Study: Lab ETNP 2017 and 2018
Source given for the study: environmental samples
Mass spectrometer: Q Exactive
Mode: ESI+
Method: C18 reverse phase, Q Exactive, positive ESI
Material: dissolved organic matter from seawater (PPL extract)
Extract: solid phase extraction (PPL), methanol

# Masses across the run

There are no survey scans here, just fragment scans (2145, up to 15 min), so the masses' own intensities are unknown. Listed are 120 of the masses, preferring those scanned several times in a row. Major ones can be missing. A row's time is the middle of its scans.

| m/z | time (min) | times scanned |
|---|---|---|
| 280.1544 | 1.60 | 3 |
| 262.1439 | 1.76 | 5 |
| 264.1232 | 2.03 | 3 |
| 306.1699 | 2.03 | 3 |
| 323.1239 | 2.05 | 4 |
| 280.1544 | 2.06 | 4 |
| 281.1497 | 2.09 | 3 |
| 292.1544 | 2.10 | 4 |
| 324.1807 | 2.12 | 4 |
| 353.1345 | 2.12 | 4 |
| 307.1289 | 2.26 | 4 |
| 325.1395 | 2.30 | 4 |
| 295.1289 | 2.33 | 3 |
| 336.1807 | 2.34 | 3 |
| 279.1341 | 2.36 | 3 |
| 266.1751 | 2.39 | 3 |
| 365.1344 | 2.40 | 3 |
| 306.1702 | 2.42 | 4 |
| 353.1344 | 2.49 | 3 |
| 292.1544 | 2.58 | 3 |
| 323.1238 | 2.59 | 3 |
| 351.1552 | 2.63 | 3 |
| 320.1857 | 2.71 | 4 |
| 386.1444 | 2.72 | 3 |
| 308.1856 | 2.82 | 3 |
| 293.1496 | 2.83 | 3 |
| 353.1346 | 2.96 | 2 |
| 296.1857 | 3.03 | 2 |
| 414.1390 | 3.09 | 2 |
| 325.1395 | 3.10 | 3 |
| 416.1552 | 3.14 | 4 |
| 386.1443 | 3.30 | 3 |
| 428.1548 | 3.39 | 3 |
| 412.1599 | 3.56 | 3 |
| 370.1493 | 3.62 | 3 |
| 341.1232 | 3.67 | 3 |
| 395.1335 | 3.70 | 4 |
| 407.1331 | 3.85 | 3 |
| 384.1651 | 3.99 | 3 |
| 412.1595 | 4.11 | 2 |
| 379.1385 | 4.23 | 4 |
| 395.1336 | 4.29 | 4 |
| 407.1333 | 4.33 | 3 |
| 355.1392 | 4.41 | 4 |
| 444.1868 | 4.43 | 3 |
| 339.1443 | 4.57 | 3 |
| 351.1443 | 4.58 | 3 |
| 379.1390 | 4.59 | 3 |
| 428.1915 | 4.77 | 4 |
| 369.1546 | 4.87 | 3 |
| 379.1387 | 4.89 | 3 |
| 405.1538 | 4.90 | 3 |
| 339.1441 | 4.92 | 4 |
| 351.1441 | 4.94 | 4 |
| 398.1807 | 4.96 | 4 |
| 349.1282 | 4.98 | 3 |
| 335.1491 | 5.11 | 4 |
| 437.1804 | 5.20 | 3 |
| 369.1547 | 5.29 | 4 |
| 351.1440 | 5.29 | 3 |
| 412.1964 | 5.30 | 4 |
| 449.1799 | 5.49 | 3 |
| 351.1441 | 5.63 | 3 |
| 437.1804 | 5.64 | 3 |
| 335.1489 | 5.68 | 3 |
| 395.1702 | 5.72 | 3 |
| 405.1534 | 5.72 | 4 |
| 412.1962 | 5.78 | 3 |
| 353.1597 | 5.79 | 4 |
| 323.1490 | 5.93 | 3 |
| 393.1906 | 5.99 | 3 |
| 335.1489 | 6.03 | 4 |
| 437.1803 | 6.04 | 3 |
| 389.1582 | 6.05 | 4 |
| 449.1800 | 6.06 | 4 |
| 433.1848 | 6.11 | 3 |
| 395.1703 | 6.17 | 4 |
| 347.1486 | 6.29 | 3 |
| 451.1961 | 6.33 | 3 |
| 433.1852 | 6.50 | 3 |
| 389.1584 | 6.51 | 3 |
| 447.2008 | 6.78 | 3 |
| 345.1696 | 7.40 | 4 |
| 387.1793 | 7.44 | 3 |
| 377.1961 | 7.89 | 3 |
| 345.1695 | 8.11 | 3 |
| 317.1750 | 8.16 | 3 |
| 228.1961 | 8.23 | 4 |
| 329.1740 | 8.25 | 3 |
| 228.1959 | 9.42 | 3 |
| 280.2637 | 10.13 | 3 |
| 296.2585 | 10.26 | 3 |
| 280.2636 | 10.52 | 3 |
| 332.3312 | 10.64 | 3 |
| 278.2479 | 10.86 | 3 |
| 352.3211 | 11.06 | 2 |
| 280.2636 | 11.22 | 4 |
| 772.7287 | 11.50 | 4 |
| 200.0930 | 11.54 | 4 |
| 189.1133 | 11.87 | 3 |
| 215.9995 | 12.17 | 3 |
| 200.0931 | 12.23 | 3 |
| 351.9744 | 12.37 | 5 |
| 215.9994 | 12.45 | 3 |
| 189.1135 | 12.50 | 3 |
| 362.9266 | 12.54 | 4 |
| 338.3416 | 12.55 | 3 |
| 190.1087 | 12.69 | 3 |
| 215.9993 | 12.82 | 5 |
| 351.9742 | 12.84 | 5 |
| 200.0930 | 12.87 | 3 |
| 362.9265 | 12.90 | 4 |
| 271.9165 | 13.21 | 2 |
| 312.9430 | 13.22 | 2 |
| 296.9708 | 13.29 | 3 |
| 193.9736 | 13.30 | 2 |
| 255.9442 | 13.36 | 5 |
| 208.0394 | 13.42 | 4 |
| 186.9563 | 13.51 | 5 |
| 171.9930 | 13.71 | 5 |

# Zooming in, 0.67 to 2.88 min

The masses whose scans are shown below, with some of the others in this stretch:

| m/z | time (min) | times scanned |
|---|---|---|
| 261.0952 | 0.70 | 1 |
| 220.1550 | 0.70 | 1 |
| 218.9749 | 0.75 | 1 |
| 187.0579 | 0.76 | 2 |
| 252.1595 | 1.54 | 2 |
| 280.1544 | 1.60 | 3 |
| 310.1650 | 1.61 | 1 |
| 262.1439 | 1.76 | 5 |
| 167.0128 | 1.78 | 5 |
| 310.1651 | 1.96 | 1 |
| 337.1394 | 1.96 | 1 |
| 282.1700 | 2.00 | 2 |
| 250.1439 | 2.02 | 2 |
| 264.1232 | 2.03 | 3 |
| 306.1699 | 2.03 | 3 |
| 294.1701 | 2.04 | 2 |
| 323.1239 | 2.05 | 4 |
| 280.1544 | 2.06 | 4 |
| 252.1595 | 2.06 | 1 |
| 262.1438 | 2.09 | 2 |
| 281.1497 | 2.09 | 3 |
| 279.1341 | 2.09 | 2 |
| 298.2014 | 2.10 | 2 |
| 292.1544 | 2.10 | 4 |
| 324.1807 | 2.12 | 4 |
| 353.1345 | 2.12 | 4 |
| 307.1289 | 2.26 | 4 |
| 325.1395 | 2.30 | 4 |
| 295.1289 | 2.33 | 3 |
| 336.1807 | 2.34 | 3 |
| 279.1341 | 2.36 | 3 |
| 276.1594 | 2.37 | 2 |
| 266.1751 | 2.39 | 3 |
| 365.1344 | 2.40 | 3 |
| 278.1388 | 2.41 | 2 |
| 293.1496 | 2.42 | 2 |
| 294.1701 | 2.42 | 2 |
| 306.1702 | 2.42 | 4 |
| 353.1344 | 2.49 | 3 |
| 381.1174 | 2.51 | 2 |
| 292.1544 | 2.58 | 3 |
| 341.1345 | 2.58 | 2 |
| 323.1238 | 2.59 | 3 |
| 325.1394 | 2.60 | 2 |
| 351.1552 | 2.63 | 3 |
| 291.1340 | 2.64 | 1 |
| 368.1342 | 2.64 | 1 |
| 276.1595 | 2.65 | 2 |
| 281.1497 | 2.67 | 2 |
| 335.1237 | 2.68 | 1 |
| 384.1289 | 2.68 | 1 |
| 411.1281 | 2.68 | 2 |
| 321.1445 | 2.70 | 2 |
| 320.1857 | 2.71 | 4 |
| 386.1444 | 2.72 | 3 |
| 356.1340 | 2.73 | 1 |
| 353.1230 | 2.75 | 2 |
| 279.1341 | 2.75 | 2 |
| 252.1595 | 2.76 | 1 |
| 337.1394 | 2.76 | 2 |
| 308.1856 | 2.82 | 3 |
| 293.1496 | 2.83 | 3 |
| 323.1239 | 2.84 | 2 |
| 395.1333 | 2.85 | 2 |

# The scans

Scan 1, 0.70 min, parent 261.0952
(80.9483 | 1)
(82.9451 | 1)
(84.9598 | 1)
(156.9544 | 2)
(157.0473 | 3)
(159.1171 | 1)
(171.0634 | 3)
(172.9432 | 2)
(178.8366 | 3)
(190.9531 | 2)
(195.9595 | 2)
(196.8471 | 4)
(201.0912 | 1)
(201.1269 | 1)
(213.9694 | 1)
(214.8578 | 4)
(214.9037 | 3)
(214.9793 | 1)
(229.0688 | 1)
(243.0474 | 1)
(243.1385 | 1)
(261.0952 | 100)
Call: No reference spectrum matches. Formula: undetermined. Losses from the precursor: CH4O to 229.0688. Fragments with one fitting formula: 159.1171 C12H15+.

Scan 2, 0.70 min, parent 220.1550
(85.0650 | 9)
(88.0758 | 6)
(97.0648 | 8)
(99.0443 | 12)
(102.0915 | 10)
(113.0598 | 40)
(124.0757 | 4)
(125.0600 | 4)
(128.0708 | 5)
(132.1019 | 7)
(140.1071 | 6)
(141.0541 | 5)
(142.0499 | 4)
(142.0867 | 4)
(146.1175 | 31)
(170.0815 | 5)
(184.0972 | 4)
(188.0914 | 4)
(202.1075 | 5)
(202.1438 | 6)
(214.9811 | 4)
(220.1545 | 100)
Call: C10H22NO4+; most likely C10H21NO4 as [M+H]+. No structure assigned.
Annotated peaks: 85.0650 = C5H9O+; 88.0758 = C4H10NO+; 97.0648 = C6H9O+; 99.0443 = C5H7O2+; 102.0915 = C5H12NO+; 113.0598 = C6H9O2+; 124.0757 = C7H10NO+; 125.0600 = C7H9O2+; 132.1019 = C6H14NO2+ (loss of C4H8O2); 140.1071 = C8H14NO+; 142.0867 = C7H12NO2+; 146.1175 = C7H16NO2+ (loss of C3H6O2); 202.1438 = C10H20NO3+ (loss of H2O); 220.1545 = C10H22NO4+ (precursor)

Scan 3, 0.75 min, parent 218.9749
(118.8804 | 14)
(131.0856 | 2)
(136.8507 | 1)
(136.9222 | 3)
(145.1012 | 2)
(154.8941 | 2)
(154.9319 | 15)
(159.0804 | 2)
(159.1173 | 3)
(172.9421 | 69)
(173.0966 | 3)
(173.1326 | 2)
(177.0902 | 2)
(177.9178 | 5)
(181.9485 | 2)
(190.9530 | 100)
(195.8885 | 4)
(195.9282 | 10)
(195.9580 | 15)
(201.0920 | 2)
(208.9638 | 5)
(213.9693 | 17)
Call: Likely inorganic or metal-containing ion.

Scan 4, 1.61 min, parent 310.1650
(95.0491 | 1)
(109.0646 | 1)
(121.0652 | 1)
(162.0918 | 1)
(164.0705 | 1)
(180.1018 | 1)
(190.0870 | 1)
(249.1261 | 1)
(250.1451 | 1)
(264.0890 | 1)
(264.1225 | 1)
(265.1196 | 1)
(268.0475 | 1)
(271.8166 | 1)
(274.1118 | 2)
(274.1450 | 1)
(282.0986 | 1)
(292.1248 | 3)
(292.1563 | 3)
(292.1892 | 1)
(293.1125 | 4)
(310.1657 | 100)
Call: Composition C16H24NO5+; not identified further. This ion alone may not settle the call.

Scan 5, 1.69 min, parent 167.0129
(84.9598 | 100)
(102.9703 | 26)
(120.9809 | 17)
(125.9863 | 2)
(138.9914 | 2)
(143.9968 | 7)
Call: Likely inorganic or metal-containing ion.

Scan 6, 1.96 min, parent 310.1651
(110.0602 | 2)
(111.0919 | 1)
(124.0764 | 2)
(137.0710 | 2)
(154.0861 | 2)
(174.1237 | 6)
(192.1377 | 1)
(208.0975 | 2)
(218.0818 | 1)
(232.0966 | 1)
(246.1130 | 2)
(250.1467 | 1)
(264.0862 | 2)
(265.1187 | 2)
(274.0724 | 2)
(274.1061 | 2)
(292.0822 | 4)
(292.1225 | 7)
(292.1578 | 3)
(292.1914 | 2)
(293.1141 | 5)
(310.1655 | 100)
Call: Composition C16H24NO5+; not identified further. This ion alone may not settle the call.

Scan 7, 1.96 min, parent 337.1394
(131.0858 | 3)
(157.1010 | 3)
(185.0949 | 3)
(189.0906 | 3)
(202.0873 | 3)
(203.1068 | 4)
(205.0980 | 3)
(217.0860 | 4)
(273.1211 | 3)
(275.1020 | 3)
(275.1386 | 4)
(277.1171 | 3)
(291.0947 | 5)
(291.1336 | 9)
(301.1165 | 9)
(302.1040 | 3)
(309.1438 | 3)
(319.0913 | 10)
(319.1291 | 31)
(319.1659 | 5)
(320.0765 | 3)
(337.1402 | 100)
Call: Tentative composition C16H21N2O6+.
Annotated peaks: 131.0858 = C10H11+; 157.1010 = C12H13+; 189.0906 = C12H13O2+; 202.0873 = C12H12NO2+; 203.1068 = C13H15O2+; 205.0980 = C11H13N2O2+; 217.0860 = C13H13O3+; 273.1211 = C12H19NO6+•; 275.1020 = C14H15N2O4+ (loss of C2H6O2); 275.1386 = C15H19N2O3+ (loss of CH2O3); 291.1336 = C15H19N2O4+ (loss of CH2O2); 309.1438 = C15H21N2O5+ (loss of CO); 319.1291 = C16H19N2O5+ (loss of H2O); 337.1402 = C16H21N2O6+ (precursor)

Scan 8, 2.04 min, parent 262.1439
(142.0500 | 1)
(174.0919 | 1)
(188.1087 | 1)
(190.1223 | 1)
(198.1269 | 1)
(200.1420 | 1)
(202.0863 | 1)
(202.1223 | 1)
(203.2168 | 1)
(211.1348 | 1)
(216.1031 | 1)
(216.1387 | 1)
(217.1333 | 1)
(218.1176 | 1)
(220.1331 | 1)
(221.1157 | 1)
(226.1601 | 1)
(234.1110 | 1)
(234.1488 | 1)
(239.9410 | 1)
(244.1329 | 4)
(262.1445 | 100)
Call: Composition C15H20NO3+; not identified further. A better scan would help confirm this.
Annotated peaks: 142.0500 = C6H8NO3+; 174.0919 = C11H12NO+ (loss of C4H8O2); 190.1223 = C12H16NO+ (loss of C3H4O2); 202.0863 = C12H12NO2+ (loss of C3H8O); 202.1223 = C13H16NO+ (loss of C2H4O2); 216.1031 = C13H14NO2+ (loss of C2H6O); 216.1387 = C14H18NO+ (loss of CH2O2); 218.1176 = C13H16NO2+ (loss of C2H4O); 220.1331 = C13H18NO2+ (loss of C2H2O); 234.1488 = C14H20NO2+ (loss of CO); 244.1329 = C15H18NO2+ (loss of H2O); 262.1445 = C15H20NO3+ (precursor)

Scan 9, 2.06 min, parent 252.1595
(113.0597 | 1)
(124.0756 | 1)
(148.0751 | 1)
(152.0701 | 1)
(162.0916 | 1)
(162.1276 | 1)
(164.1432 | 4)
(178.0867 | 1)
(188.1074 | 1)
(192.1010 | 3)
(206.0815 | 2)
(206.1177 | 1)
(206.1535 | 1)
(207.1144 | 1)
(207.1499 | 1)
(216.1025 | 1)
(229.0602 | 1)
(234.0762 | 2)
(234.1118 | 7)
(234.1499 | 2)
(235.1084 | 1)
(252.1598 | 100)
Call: Tentative composition C14H22NO3+.
Annotated peaks: 113.0597 = C6H9O2+; 124.0756 = C7H10NO+; 148.0751 = C9H10NO+; 152.0701 = C8H10NO2+; 162.0916 = C10H12NO+ (loss of C4H10O2); 162.1276 = C11H16N+ (loss of C3H6O3); 164.1432 = C11H18N+ (loss of C3H4O3); 178.0867 = C10H12NO2+ (loss of C4H10O); 188.1074 = C12H14NO+; 206.1177 = C12H16NO2+ (loss of C2H6O); 206.1535 = C13H20NO+ (loss of CH2O2); 234.1499 = C14H20NO2+ (loss of H2O); 252.1598 = C14H22NO3+ (precursor)

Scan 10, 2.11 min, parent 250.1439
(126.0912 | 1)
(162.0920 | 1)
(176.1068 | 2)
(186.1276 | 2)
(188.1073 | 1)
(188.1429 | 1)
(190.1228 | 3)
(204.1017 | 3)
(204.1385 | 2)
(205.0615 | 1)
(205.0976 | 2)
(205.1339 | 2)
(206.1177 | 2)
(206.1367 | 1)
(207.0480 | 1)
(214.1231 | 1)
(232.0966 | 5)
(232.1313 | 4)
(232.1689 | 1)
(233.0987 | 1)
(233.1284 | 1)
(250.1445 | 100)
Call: Composition C14H20NO3+; not identified further.

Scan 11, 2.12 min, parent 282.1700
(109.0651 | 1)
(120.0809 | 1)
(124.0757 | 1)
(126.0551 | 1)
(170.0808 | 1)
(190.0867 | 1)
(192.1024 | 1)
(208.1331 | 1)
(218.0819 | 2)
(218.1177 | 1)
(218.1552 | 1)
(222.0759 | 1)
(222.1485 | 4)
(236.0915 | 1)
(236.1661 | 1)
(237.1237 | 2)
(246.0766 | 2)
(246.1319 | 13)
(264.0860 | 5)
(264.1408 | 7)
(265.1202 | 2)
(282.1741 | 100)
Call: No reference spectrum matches. Formula: undetermined. Losses from the precursor: C2H4O2 to 222.1485. Fragments with one fitting formula: 126.0551 C6H8NO2+, 124.0757 C7H10NO+, 120.0809 C8H10N+, 109.0651 C7H9O+.

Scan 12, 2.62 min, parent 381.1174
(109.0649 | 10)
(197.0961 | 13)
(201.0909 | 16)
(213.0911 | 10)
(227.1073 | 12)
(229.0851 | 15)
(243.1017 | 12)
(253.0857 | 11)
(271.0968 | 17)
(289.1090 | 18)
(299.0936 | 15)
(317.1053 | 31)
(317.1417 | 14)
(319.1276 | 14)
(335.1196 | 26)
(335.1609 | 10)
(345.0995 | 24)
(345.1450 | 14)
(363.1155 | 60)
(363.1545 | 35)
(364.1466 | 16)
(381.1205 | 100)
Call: Tentative composition C18H21O9+. May be an in-source fragment.

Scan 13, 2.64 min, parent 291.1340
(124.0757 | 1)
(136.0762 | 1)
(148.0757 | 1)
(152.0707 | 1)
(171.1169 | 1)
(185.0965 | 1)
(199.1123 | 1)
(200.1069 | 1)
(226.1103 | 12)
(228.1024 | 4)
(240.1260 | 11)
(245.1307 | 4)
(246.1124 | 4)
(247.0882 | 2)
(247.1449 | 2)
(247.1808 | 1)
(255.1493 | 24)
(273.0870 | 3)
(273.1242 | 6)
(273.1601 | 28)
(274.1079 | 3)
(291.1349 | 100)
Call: Tentative composition C15H19N2O4+.

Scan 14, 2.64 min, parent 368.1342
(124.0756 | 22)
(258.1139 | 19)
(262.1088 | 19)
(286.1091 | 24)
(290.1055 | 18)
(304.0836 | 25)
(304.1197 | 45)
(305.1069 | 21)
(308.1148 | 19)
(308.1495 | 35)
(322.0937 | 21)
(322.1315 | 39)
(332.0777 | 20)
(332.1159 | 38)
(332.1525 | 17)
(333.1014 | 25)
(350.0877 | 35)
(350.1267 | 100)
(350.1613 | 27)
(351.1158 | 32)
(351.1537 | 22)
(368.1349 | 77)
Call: Composition C17H22NO8+; not identified further.

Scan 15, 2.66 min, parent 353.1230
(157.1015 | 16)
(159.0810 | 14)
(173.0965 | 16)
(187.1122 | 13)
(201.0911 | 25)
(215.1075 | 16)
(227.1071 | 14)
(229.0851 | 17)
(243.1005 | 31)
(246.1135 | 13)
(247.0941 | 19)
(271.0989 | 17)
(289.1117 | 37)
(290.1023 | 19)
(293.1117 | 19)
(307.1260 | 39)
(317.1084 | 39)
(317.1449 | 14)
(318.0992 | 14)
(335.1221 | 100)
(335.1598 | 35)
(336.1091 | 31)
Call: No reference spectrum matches. Formula: undetermined. Fragments with one fitting formula: 157.1015 C12H13+.

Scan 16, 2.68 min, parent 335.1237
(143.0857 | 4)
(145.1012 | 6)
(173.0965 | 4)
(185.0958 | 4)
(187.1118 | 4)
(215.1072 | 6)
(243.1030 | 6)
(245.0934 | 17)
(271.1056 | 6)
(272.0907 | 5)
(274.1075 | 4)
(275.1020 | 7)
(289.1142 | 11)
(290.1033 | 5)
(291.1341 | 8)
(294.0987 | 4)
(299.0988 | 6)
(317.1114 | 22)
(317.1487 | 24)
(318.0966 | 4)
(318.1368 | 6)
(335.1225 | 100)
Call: Tentative composition C16H19N2O6+. A better scan would help confirm this.

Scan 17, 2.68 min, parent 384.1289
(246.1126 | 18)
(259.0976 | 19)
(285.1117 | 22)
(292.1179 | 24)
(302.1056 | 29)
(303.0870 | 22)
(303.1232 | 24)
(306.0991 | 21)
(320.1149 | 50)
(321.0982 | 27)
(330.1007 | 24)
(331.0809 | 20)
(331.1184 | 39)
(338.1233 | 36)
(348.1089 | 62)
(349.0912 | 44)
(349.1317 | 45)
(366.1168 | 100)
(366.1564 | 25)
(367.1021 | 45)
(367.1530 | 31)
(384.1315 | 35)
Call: Tentative composition C17H22NO9+.

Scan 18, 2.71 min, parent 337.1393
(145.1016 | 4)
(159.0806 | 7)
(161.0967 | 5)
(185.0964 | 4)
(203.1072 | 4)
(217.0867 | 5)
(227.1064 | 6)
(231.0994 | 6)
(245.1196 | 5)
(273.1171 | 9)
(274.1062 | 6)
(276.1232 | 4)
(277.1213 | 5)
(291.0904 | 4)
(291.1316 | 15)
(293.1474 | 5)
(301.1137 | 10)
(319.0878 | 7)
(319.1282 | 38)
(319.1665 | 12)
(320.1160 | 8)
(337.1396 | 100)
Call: Composition C16H21N2O6+; not identified further. A better scan would help confirm this.
Annotated peaks: 145.1016 = C11H13+; 159.0806 = C11H11O+; 161.0967 = C11H13O+; 185.0964 = C13H13O+; 203.1072 = C13H15O2+; 217.0867 = C13H13O3+; 227.1064 = C15H15O2+; 276.1232 = C15H18NO4+ (loss of CH3NO2); 319.1282 = C16H19N2O5+ (loss of H2O); 337.1396 = C16H21N2O6+ (precursor)

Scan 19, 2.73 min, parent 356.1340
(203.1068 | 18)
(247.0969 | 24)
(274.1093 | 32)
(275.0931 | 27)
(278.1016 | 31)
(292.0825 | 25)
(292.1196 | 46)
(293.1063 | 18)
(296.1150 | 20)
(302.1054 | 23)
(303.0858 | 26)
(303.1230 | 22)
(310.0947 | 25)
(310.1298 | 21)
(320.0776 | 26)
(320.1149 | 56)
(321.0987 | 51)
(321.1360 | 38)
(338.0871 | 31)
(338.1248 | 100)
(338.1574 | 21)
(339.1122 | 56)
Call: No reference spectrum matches. Formula: undetermined. Losses from the precursor: H2O to 338.1248, CH2O2 to 310.1298.

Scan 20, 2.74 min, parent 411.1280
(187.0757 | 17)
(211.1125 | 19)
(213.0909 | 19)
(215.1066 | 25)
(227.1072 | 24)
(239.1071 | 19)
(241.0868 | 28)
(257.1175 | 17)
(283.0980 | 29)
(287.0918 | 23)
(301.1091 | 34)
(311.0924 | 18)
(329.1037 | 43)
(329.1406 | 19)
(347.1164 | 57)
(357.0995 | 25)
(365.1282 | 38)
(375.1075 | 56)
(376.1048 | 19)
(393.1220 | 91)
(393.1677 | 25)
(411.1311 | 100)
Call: C19H23O10+; most likely C19H22O10 as [M+H]+. No structure assigned.

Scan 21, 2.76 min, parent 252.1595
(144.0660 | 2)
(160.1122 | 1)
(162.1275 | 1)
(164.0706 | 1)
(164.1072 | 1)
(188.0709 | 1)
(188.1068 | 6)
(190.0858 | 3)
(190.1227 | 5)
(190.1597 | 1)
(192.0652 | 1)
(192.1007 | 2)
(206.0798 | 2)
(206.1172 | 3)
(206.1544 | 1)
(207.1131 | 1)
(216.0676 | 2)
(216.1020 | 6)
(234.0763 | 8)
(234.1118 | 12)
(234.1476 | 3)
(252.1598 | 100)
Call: Tentative composition C14H22NO3+.

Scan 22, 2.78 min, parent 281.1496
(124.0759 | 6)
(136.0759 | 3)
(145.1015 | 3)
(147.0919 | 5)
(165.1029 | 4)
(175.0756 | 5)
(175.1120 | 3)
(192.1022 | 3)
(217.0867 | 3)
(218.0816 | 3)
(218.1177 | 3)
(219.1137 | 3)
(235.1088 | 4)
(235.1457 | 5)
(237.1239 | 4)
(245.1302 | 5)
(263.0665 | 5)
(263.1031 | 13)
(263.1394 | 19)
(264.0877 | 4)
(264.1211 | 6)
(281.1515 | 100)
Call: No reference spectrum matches. Formula: undetermined. Losses from the precursor: H2O to 263.1394, C2H6O to 235.1088. Fragments with one fitting formula: 165.1029 C9H13N2O+, 147.0919 C9H11N2+, 145.1015 C11H13+, 136.0759 C8H10NO+, 124.0759 C7H10NO+.

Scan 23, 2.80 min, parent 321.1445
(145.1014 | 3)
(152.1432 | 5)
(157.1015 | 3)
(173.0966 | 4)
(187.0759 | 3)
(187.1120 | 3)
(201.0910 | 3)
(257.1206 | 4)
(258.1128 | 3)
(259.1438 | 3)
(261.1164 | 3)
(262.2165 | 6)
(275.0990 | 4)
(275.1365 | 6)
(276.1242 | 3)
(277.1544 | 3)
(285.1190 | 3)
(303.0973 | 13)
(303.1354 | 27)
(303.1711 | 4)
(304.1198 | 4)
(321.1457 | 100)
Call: Composition C16H21N2O5+; not identified further.

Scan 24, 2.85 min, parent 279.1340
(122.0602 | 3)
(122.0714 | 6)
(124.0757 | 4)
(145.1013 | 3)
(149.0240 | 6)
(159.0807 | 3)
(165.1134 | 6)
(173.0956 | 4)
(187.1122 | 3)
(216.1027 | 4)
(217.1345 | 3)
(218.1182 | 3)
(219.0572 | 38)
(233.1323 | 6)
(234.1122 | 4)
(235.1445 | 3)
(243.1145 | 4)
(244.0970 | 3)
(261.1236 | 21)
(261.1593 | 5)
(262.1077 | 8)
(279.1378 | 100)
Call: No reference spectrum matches. Formula: undetermined. Losses from the precursor: NH3 to 262.1077, H2O to 261.1236, CH3NO to 234.1122. Fragments with one fitting formula: 145.1013 C11H13+, 124.0757 C7H10NO+, 122.0714 C6H8N3+, 122.0602 C7H8NO+.

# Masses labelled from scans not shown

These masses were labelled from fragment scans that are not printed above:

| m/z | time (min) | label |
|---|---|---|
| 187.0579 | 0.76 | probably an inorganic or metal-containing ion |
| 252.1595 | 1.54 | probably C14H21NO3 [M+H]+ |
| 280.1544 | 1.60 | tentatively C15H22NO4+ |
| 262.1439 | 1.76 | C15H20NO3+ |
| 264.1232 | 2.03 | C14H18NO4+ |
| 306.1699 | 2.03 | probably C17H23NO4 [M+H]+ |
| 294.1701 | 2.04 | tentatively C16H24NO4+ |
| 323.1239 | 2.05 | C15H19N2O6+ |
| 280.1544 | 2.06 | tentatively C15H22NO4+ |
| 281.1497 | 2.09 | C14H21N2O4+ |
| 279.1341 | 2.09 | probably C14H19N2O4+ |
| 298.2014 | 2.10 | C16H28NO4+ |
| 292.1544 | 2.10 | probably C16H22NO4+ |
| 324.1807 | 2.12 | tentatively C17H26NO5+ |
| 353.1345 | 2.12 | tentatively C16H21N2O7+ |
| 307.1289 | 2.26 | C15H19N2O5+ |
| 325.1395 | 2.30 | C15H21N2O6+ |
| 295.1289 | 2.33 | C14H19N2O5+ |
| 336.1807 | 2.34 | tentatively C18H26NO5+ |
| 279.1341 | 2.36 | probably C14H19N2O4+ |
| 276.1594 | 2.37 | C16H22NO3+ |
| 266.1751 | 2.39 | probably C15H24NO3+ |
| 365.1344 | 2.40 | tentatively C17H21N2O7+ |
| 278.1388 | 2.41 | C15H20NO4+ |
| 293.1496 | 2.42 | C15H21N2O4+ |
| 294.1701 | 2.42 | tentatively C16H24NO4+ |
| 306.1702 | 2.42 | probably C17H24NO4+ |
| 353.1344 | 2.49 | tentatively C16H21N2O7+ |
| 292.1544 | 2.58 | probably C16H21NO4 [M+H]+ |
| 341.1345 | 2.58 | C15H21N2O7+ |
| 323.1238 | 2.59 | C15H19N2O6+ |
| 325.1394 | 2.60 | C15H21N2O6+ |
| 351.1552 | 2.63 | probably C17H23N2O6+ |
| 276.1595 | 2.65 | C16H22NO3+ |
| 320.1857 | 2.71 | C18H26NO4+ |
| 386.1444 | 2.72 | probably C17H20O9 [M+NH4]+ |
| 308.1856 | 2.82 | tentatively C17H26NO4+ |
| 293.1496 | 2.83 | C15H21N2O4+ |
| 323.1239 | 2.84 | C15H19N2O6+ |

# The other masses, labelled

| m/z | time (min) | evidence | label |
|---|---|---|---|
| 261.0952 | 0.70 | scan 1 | unassigned |
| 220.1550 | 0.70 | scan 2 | probably C10H21NO4 [M+H]+ |
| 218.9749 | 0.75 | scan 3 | probably an inorganic or metal-containing ion |
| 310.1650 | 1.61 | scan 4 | probably C16H24NO5+ |
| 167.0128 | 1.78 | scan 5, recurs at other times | probably an inorganic or metal-containing ion (perhaps background, or a peak's tail) |
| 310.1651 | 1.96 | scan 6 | probably C16H24NO5+ |
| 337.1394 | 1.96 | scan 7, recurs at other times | tentatively C16H21N2O6+ (perhaps background, or a peak's tail) |
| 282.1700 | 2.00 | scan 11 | unassigned |
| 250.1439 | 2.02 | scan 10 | probably C14H20NO3+ |
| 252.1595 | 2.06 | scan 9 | tentatively C14H22NO3+ |
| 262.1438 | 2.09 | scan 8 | probably C15H20NO3+ |
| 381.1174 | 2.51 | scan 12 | tentatively C18H21O9+ |
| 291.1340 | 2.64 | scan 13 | tentatively C15H19N2O4+ |
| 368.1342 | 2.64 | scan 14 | probably C17H22NO8+ |
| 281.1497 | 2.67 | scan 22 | unassigned |
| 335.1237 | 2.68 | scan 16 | tentatively C16H19N2O6+ |
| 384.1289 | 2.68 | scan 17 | tentatively C17H22NO9+ |
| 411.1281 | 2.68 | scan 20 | probably C19H22O10 [M+H]+ |
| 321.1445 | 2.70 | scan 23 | probably C16H21N2O5+ |
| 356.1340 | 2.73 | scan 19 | unassigned |
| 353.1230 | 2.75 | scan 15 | unassigned |
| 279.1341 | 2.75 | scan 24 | unassigned |
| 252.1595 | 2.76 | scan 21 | tentatively C14H22NO3+ |
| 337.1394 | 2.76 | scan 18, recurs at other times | probably C16H21N2O6+ (perhaps background, or a peak's tail) |
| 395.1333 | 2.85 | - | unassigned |